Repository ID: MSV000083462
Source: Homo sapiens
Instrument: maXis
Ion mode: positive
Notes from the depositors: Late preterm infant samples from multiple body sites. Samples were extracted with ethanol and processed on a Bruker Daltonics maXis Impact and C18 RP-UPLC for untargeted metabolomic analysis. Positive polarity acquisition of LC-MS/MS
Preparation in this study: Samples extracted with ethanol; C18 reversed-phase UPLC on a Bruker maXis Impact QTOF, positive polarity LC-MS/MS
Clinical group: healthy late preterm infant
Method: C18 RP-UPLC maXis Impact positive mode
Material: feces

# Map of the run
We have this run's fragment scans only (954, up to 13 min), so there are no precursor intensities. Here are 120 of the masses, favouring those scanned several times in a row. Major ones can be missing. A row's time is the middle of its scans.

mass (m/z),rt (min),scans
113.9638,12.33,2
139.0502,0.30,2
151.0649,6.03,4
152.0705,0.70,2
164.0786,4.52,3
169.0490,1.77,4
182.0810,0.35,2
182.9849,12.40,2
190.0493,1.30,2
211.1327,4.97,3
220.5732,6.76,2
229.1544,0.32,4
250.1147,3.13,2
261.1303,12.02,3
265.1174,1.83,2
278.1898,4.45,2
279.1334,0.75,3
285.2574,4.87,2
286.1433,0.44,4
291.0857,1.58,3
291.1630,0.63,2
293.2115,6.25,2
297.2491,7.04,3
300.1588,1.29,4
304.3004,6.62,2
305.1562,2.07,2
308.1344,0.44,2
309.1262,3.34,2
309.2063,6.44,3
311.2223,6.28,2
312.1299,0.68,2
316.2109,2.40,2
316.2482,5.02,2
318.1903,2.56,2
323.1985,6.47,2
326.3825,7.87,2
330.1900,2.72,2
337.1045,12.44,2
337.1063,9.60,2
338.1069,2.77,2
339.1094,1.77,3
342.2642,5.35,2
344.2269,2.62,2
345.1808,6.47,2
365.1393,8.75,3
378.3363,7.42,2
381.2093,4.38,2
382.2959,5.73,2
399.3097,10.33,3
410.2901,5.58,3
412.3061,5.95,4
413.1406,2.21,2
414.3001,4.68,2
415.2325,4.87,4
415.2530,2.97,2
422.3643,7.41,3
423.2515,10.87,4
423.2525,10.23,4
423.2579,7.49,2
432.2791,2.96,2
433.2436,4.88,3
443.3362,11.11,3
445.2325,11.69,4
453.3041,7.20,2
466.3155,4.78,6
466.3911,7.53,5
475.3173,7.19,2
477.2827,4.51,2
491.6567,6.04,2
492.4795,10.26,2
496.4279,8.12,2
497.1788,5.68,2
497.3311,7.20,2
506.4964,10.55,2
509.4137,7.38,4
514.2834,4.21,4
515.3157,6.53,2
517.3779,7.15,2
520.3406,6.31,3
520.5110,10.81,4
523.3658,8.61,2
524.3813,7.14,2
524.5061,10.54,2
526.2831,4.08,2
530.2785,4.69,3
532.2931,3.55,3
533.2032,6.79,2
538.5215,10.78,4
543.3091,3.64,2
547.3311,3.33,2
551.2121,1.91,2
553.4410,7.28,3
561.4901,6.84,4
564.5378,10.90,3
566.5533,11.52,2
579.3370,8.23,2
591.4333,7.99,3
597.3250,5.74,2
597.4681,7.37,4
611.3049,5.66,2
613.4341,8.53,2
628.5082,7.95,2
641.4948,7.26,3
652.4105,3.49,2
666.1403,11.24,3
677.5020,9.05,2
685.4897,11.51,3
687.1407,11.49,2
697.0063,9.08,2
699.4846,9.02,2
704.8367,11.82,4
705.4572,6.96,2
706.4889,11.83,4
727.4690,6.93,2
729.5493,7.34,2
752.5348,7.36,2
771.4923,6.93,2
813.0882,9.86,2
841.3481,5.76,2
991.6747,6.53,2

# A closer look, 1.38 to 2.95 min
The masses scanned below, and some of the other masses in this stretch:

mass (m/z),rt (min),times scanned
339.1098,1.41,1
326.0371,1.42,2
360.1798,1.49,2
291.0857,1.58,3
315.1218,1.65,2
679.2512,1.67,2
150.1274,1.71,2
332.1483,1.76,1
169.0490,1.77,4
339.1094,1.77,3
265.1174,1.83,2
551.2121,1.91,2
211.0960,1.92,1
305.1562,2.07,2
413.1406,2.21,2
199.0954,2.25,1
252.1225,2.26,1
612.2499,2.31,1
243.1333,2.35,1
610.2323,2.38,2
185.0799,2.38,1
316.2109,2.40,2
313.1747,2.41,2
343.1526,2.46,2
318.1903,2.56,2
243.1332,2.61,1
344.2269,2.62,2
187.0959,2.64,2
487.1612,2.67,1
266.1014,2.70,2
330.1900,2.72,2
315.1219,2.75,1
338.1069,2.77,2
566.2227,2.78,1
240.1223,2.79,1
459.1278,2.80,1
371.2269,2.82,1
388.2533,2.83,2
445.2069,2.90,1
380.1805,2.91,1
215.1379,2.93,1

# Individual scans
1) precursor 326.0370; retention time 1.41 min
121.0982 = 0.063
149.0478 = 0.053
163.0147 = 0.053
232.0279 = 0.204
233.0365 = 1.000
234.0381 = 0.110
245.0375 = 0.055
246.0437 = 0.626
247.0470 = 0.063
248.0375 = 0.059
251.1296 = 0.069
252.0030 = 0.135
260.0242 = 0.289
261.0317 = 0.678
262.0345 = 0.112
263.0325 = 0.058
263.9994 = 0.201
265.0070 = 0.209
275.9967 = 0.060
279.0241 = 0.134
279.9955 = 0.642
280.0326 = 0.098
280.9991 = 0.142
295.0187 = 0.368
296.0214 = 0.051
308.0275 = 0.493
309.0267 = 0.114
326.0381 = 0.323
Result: [M+H]+ of C11H11N5O3S2, probably Urothion, CSc1c(C(O)CO)sc2nc3nc(N)[nH]c(=O)c3nc12. (p = 0.78).
Fragment ions: 326.0381 = precursor; 308.0275 = C11H10N5O2S2+ (H2O lost); 280.0326 = C10H10N5OS2+ (CH2O2 lost); 279.9955 = C9H6N5O2S2+ (C2H6O lost); 263.9994 = C9H6N5OS2+ from *c1sc2nc3nc(N)[nH]c(=O)c3nc2c1SC; 260.0242 = C10H6N5O2S+; 246.0437 = C10H8N5OS+ (CH4O2S lost); 232.0279 = C9H6N5OS+ (C2H6O2S lost)
Ranked candidates for C11H11N5O3S2 [M+H]+: Urothion, CSc1c(C(O)CO)sc2nc3nc(N)[nH]c(=O)c3nc12: 0.78; something else: 0.22

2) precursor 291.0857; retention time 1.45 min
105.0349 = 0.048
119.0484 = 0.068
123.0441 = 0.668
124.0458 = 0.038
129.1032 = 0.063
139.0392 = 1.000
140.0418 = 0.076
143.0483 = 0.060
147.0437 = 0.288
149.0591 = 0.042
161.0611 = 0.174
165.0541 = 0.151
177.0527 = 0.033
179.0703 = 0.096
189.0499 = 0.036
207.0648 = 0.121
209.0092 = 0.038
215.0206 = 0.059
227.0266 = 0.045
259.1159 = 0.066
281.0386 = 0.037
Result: [M+H]+ of epicatechin (C15H14O6); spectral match. Oc1cc(O)c2c(c1)OC(c1ccc(O)c(O)c1)C(O)C2 The spectrum does not separate it from 3`,4,4`,5,7-Pentahydroxyflavan (Oc1cc(O)c2c(c1)OC(c1ccc(O)c(O)c1)CC2O). Belongs to Phenylpropanoids and polyketides / Flavonoids.
Fragment ions: 207.0648 = C11H11O4+ (C4H4O2 lost); 179.0703 = C10H11O3+ (C5H4O3 lost); 165.0541 = C9H9O3+ (C6H6O3 lost); 161.0611 = C10H9O2+ (C5H6O4 lost); 147.0437 = C9H7O2+ (C6H8O4 lost); 143.0483 = C10H7O+ (C5H8O5 lost); 139.0392 = C7H7O3+ (C8H8O3 lost); 123.0441 = C7H7O2+ (C8H8O4 lost); 119.0484 = C8H7O+ (C7H8O5 lost)

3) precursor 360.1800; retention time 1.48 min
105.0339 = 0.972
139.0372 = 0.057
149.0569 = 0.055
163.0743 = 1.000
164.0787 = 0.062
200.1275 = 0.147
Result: Tentatively Di(propylene glycol) dibenzoate, CC(COCC(C)OC(=O)c1ccccc1)OC(=O)c1ccccc1 (C20H22O5, [M+NH4]+). (p = 0.62). Class: Benzene and substituted derivatives.
Fragment ions: 200.1275 = C10H18NO3+ (C10H8O2 lost); 163.0743 = C10H11O2+ (C10H15NO3 lost); 105.0339 = C7H5O+
Ranked candidates for C20H22O5 [M+NH4]+: Di(propylene glycol) dibenzoate, CC(COCC(C)OC(=O)c1ccccc1)OC(=O)c1ccccc1: 0.62; 2-(2-benzoyloxypropoxy)propyl benzoate, CC(COC(=O)c1ccccc1)OCC(C)OC(=O)c1ccccc1: 0.14; 2-(1-benzoyloxypropan-2-yloxy)propyl benzoate, CC(COC(=O)c1ccccc1)OC(C)COC(=O)c1ccccc1: 0.06; 3-(3-benzoyloxypropoxy)propyl benzoate, O=C(OCCCOCCCOC(=O)c1ccccc1)c1ccccc1: 0.04; something else: 0.14

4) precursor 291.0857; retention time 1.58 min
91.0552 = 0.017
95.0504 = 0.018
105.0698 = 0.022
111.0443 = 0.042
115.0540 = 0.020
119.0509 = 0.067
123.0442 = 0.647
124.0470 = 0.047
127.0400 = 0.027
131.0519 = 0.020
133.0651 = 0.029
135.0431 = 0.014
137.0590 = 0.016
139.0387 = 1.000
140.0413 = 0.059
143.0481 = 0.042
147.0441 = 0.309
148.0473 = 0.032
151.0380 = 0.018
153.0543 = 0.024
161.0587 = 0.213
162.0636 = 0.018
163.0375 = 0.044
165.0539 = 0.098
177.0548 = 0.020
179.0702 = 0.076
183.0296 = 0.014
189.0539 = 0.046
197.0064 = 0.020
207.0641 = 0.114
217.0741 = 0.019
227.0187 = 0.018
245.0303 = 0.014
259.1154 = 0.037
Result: C15H14O6, seen as [M+H]+. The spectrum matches epicatechin, Oc1cc(O)c2c(c1)OC(c1ccc(O)c(O)c1)C(O)C2 (MSI level 2). Ambiguous: 3`,4,4`,5,7-Pentahydroxyflavan (Oc1cc(O)c2c(c1)OC(c1ccc(O)c(O)c1)CC2O) fits too. Class: Flavonoids.
Fragment ions: 207.0641 = C11H11O4+ (C4H4O2 lost); 189.0539 = C11H9O3+ (C4H6O3 lost); 179.0702 = C10H11O3+ (C5H4O3 lost); 177.0548 = C10H9O3+ (C5H6O3 lost); 165.0539 = C9H9O3+ (C6H6O3 lost); 161.0587 = C10H9O2+ (C5H6O4 lost); 153.0543 = C8H9O3+ (C7H6O3 lost); 151.0380 = C8H7O3+ (C7H8O3 lost); 147.0441 = C9H7O2+ (C6H8O4 lost); 143.0481 = C10H7O+ (C5H8O5 lost); 139.0387 = C7H7O3+ (C8H8O3 lost); 135.0431 = C8H7O2+ (C7H8O4 lost); 133.0651 = C9H9O+ (C6H6O5 lost); 127.0400 = C6H7O3+ (C9H8O3 lost); 123.0442 = C7H7O2+ (C8H8O4 lost); 115.0540 = C9H7+ (C6H8O6 lost); 111.0443 = C6H7O2+ (C9H8O4 lost)

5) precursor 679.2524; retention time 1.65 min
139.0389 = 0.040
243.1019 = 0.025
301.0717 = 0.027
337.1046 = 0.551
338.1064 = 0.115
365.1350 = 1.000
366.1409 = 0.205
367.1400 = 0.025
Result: Formula candidates: C40H39O10+ 0.17.

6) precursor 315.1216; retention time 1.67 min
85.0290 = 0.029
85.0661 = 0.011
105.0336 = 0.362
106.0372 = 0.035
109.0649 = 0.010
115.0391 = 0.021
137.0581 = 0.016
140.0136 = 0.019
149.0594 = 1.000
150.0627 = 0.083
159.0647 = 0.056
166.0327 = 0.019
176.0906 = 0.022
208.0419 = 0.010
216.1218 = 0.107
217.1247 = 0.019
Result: Tentatively Diethylene glycol dibenzoate, O=C(OCCOCCOC(=O)c1ccccc1)c1ccccc1 (C18H18O5, [M+H]+). (p = 0.55).
Fragment ions: 159.0647 = C7H11O4+ (C11H8O lost); 149.0594 = C9H9O2+ (C9H10O3 lost); 105.0336 = C7H5O+
Ranked candidates for C18H18O5 [M+H]+: Diethylene glycol dibenzoate, O=C(OCCOCCOC(=O)c1ccccc1)c1ccccc1: 0.55; something else: 0.45

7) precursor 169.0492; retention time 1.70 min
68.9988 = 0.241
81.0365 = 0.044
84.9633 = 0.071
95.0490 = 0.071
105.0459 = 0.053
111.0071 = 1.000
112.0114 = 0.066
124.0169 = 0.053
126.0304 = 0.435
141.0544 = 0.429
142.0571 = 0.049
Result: Tentatively 2,6-Dimethoxyquinone, COC1=CC(=O)C=C(OC)C1=O (C8H8O4, [M+H]+). (p = 0.60). Class: Organooxygen compounds.
Fragment ions: 141.0544 = C7H9O3+ (CO lost); 111.0071 = C5H3O3+ (C3H6O lost); 95.0490 = C6H7O+ (C2H2O3 lost)
Ranked candidates for C8H8O4 [M+H]+: 2,6-Dimethoxyquinone, COC1=CC(=O)C=C(OC)C1=O: 0.60; 2,5-Dimethoxy-1,4-benzoquinone, COC1=CC(=O)C(OC)=CC1=O: 0.14; 4,5-dimethoxycyclohexa-3,5-diene-1,2-dione, COC1=CC(=O)C(=O)C=C1OC: 0.05; 3,5-dimethoxycyclohexa-3,5-diene-1,2-dione, COC1=CC(=O)C(=O)C(OC)=C1: 0.04; something else: 0.17

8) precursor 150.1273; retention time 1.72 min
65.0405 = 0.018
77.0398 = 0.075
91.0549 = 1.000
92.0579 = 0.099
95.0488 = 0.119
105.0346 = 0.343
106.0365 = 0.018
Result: The ion is C10H16N+. (p = 1.00). Class: Benzene and substituted derivatives.
Fragment ions: 91.0549 = C7H7+ (C3H9N lost); 77.0398 = C6H5+ (C4H11N lost)

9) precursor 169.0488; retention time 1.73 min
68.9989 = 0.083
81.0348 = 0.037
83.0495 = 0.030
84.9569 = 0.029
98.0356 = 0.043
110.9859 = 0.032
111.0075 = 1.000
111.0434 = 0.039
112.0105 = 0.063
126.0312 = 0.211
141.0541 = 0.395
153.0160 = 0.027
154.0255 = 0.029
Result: Tentatively 2,6-Dimethoxyquinone, COC1=CC(=O)C=C(OC)C1=O (C8H8O4, [M+H]+). (p = 0.60). Class: Organooxygen compounds.
Fragment ions: 141.0541 = C7H9O3+ (CO lost); 111.0075 = C5H3O3+ (C3H6O lost)
Ranked candidates for C8H8O4 [M+H]+: 2,6-Dimethoxyquinone, COC1=CC(=O)C=C(OC)C1=O: 0.60; 2,5-Dimethoxy-1,4-benzoquinone, COC1=CC(=O)C(OC)=CC1=O: 0.14; 4,5-dimethoxycyclohexa-3,5-diene-1,2-dione, COC1=CC(=O)C(=O)C=C1OC: 0.05; 3,5-dimethoxycyclohexa-3,5-diene-1,2-dione, COC1=CC(=O)C(=O)C(OC)=C1: 0.04; something else: 0.17

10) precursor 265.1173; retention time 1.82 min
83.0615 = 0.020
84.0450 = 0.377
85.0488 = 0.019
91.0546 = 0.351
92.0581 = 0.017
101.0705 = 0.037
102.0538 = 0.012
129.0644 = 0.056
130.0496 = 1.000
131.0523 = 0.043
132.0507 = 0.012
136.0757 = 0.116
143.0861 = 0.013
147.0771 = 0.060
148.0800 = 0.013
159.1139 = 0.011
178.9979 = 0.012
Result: C13H16N2O4, seen as [M+H]+. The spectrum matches Phenylacetylglutamine, N=C(O)CCC(N=C(O)Cc1ccccc1)C(=O)O (MSI level 2). Regioisomers cannot be ruled out by MS2. Class: Organic acids and derivatives > Carboxylic acids and derivatives.
Fragment ions: 147.0771 = C5H11N2O3+ (C8H6O lost); 136.0757 = C8H10NO+ from *N=C(O)Cc1ccccc1; 130.0496 = C5H8NO3+ from *C(CCC(=N)O)C(=O)O; 102.0538 = C4H8NO2+ (C9H9NO2 lost); 101.0705 = C4H9N2O+ (C9H8O3 lost); 91.0546 = C7H7+ benzyl/tropylium; 84.0450 = C4H6NO+ (C9H11NO3 lost); 83.0615 = C4H7N2+ (C9H10O4 lost)

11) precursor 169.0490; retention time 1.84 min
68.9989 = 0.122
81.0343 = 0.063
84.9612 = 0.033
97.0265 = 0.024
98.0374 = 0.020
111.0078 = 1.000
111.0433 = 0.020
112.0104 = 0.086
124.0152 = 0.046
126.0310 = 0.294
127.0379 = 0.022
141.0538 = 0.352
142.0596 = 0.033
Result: Tentatively 2,6-Dimethoxyquinone, COC1=CC(=O)C=C(OC)C1=O (C8H8O4, [M+H]+). (p = 0.60). Class: Organooxygen compounds.
Fragment ions: 141.0538 = C7H9O3+ (CO lost); 111.0078 = C5H3O3+ (C3H6O lost); 81.0343 = C5H5O+ (C3H4O3 lost)
Ranked candidates for C8H8O4 [M+H]+: 2,6-Dimethoxyquinone, COC1=CC(=O)C=C(OC)C1=O: 0.60; 2,5-Dimethoxy-1,4-benzoquinone, COC1=CC(=O)C(OC)=CC1=O: 0.14; 4,5-dimethoxycyclohexa-3,5-diene-1,2-dione, COC1=CC(=O)C(=O)C=C1OC: 0.05; 3,5-dimethoxycyclohexa-3,5-diene-1,2-dione, COC1=CC(=O)C(=O)C(OC)=C1: 0.04; something else: 0.17

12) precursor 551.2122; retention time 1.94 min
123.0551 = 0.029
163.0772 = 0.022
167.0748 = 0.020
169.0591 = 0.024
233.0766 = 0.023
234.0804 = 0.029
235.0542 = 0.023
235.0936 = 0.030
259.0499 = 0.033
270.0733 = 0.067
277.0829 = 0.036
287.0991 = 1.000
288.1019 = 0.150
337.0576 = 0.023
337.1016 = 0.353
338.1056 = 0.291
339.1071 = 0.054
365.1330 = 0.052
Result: Appears at about the same time as scan 10, and the two masses fit one molecule, C13H16N2O4, as [M+H]+ there and [2M+Na]+ here. So this ion is probably C26H32N4NaO8+.

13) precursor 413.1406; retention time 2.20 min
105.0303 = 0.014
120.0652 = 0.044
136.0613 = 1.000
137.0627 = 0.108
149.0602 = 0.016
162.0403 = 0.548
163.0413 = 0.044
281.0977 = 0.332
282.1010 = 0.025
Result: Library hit: N6-Threonylcarbamoyladenosine; C15H20N6O8; [M+H]+; CC(O)C(NC(=O)Nc1ncnc2c1ncn2C1OC(CO)C(O)C1O)C(=O)O. (Purine nucleosides).
Fragment ions: 120.0652 = C4H10NO3+ from *NC(C(=O)O)C(C)O

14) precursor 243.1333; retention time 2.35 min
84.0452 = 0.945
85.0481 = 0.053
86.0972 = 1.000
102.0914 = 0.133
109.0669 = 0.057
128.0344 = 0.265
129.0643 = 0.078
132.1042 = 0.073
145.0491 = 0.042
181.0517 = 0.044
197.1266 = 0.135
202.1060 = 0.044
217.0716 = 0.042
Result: The ion is C11H19N2O4+. (p = 1.00). Class: Carboxylic acids and derivatives.
Fragment ions: 202.1060 = C9H16NO4+ (C2H3N lost); 145.0491 = C6H9O4+ (C5H10N2 lost); 128.0344 = C5H6NO3+ (C6H13NO lost); 102.0914 = C5H12NO+ (C6H7NO3 lost); 86.0972 = C5H12N+ (C6H7NO4 lost); 84.0452 = C4H6NO+ (C7H13NO3 lost)

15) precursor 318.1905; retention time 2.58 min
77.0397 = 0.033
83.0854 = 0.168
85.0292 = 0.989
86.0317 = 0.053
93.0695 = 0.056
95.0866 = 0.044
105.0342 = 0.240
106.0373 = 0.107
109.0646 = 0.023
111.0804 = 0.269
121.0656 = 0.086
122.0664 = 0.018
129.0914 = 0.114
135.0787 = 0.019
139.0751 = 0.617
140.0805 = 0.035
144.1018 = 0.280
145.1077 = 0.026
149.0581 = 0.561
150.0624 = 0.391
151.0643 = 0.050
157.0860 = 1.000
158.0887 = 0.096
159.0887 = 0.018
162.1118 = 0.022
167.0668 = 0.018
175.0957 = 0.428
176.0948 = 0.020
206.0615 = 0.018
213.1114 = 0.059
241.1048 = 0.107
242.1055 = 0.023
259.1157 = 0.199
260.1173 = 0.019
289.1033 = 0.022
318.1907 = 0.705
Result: Lipid: CAR 8:1;O2 (C15H27NO6, [M+H]+). The places of the oxygens and of any double bond are not determined.
Fragment ions: 318.1907 = precursor; 259.1157 = C12H19O6+ (C3H9N lost); 213.1114 = C11H17O4+ (C4H11NO2 lost); 175.0957 = C8H15O4+ (C7H13NO2 lost); 157.0860 = C8H13O3+ (C7H15NO3 lost); 144.1018 = C7H14NO2+ (C8H14O4 lost); 139.0751 = C8H11O2+ (C7H17NO4 lost); 129.0914 = C7H13O2+ (C8H15NO4 lost); 121.0656 = C8H9O+; 111.0804 = C7H11O+; 105.0342 = C7H5O+; 95.0866 = C7H11+; 93.0695 = C7H9+; 85.0292 = C4H5O2+; 83.0854 = C6H11+

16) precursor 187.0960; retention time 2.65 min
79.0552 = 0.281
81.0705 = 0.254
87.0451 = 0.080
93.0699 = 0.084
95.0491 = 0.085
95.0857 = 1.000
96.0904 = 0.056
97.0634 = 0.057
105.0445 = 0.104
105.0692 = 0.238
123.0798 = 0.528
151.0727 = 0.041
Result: Ion C9H15O4+, likely [M+H]+ of C9H14O4; structure open. (p = 0.99).
Fragment ions: 123.0798 = C8H11O+ (CH2O2 + H2O lost); 105.0692 = C8H9+; 95.0857 = C7H11+ (C2H4O4 lost); 95.0491 = C6H7O+ (C3H8O3 lost); 93.0699 = C7H9+ (C2H6O4 lost); 87.0451 = C4H7O2+ (C5H8O2 lost); 81.0705 = C6H9+ (C3H6O4 lost); 79.0552 = C6H7+ (C3H8O4 lost)

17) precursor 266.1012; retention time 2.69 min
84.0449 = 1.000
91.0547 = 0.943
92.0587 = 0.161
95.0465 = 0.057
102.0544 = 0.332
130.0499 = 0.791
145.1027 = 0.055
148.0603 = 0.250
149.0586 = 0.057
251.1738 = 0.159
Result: Level 2: N-Phenylacetylglutamic acid | C13H15NO5 | [M+H]+ | O=C(O)CCC(NC(=O)Cc1ccccc1)C(=O)O Isomers are not excluded. (Organic acids and derivatives / Carboxylic acids and derivatives).
Fragment ions: 148.0603 = C5H10NO4+ from *NC(CCC(=O)O)C(=O)O; 130.0499 = C5H8NO3+ (C8H8O2 lost); 102.0544 = C4H8NO2+ (C9H8O3 lost); 91.0547 = C7H7+ benzyl/tropylium; 84.0449 = C4H6NO+ (C9H10O4 lost)

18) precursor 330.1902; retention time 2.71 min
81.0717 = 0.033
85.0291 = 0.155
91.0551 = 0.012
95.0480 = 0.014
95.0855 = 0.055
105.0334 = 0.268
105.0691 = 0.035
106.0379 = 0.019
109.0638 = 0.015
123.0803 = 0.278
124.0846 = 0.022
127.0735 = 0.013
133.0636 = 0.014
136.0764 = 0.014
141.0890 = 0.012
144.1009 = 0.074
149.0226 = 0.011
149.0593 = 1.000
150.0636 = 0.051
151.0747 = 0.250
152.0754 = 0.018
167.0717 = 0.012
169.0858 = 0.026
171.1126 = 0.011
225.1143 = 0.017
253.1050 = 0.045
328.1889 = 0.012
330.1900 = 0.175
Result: The ion is C16H28NO6+. (p = 0.91). Class: Fatty Acyls.
Fragment ions: 330.1900 = precursor; 253.1050 = C13H17O5+; 151.0747 = C9H11O2+ (C7H17NO4 lost); 149.0593 = C9H9O2+; 144.1009 = C7H14NO2+ (C9H14O4 lost); 123.0803 = C8H11O+; 105.0334 = C7H5O+; 95.0855 = C7H11+; 85.0291 = C4H5O2+

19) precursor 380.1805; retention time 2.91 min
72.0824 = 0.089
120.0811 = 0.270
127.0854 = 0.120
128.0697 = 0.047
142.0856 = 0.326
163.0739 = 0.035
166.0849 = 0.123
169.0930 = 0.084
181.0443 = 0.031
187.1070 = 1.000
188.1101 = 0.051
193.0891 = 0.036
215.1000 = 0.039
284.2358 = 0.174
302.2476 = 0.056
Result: [M+H]+ of C18H25N3O6; a weak lead is Asp-Val-Phe, CC(C)C(NC(=O)C(N)CC(=O)O)C(=O)NC(Cc1ccccc1)C(=O)O or something close to it. (p = 0.65). Class: Polypeptides.
Fragment ions: 187.1070 = C8H15N2O3+ (C10H11NO3 lost); 142.0856 = C7H12NO2+; 128.0697 = C6H10NO2+; 127.0854 = C6H11N2O+; 120.0811 = C8H10N+

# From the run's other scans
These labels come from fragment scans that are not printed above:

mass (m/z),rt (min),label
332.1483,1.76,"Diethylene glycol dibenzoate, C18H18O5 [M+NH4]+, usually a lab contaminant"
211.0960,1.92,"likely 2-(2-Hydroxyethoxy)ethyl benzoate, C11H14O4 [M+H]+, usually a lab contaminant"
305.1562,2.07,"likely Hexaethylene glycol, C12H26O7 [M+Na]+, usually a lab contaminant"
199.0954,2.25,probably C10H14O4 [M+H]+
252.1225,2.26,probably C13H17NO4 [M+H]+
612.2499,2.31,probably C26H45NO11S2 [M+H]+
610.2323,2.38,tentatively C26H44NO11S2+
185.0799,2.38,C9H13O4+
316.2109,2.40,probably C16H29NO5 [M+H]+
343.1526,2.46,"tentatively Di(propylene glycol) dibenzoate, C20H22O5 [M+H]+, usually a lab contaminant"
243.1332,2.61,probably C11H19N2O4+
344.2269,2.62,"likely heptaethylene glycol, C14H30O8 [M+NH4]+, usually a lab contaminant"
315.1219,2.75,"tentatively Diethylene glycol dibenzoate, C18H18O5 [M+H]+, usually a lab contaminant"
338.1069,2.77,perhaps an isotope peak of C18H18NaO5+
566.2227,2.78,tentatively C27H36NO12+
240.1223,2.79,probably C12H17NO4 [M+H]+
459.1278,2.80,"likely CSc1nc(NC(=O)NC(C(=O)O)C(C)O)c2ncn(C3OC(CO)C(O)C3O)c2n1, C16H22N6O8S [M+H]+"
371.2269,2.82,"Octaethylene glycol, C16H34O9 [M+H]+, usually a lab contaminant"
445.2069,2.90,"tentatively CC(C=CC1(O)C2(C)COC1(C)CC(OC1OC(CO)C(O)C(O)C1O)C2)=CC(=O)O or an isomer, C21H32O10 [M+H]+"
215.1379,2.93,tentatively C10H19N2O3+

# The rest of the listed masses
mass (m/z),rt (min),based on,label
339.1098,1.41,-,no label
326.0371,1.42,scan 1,"likely Urothion, C11H11N5O3S2 [M+H]+"
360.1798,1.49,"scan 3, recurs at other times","tentatively Di(propylene glycol) dibenzoate, C20H22O5 [M+NH4]+, usually a lab contaminant (perhaps background, or a peak's tail)"
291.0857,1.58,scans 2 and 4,"putatively epicatechin or an isomer, C15H14O6 [M+H]+"
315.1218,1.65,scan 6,"tentatively Diethylene glycol dibenzoate, C18H18O5 [M+H]+, usually a lab contaminant"
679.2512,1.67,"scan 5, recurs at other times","no label (perhaps background, or a peak's tail)"
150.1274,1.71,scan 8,C10H16N+
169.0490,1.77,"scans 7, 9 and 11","tentatively 2,6-Dimethoxyquinone, C8H8O4 [M+H]+"
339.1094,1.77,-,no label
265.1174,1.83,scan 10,"putatively Phenylacetylglutamine, C13H16N2O4 [M+H]+"
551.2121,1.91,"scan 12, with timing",probably [2M+Na]+ of the molecule that gives 265.1174 (putatively Phenylacetylglutamine)
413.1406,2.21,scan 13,"putatively N6-Threonylcarbamoyladenosine, C15H20N6O8 [M+H]+"
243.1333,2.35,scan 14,C11H19N2O4+
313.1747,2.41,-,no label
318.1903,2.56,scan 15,"CAR 8:1;O2, C15H27NO6 [M+H]+"
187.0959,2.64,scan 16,probably C9H14O4 [M+H]+
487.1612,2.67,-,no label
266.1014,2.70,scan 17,"putatively N-Phenylacetylglutamic acid, C13H15NO5 [M+H]+"
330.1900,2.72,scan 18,C16H28NO6+
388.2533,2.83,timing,"probably [M+NH4]+ of the molecule that gives 371.2269 (Octaethylene glycol), usually a lab contaminant"
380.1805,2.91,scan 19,"tentatively Asp-Val-Phe or an isomer, C18H25N3O6 [M+H]+"

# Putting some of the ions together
- At 1.83 min, 2 masses probably come from one molecule, putatively Phenylacetylglutamine (C13H16N2O4): 265.1174 [M+H]+ and 551.2121 [2M+Na]+.
- At 2.82 min, 2 masses probably come from one molecule, Octaethylene glycol (C16H34O9), usually a lab contaminant: 371.2269 [M+H]+ and 388.2533 [M+NH4]+.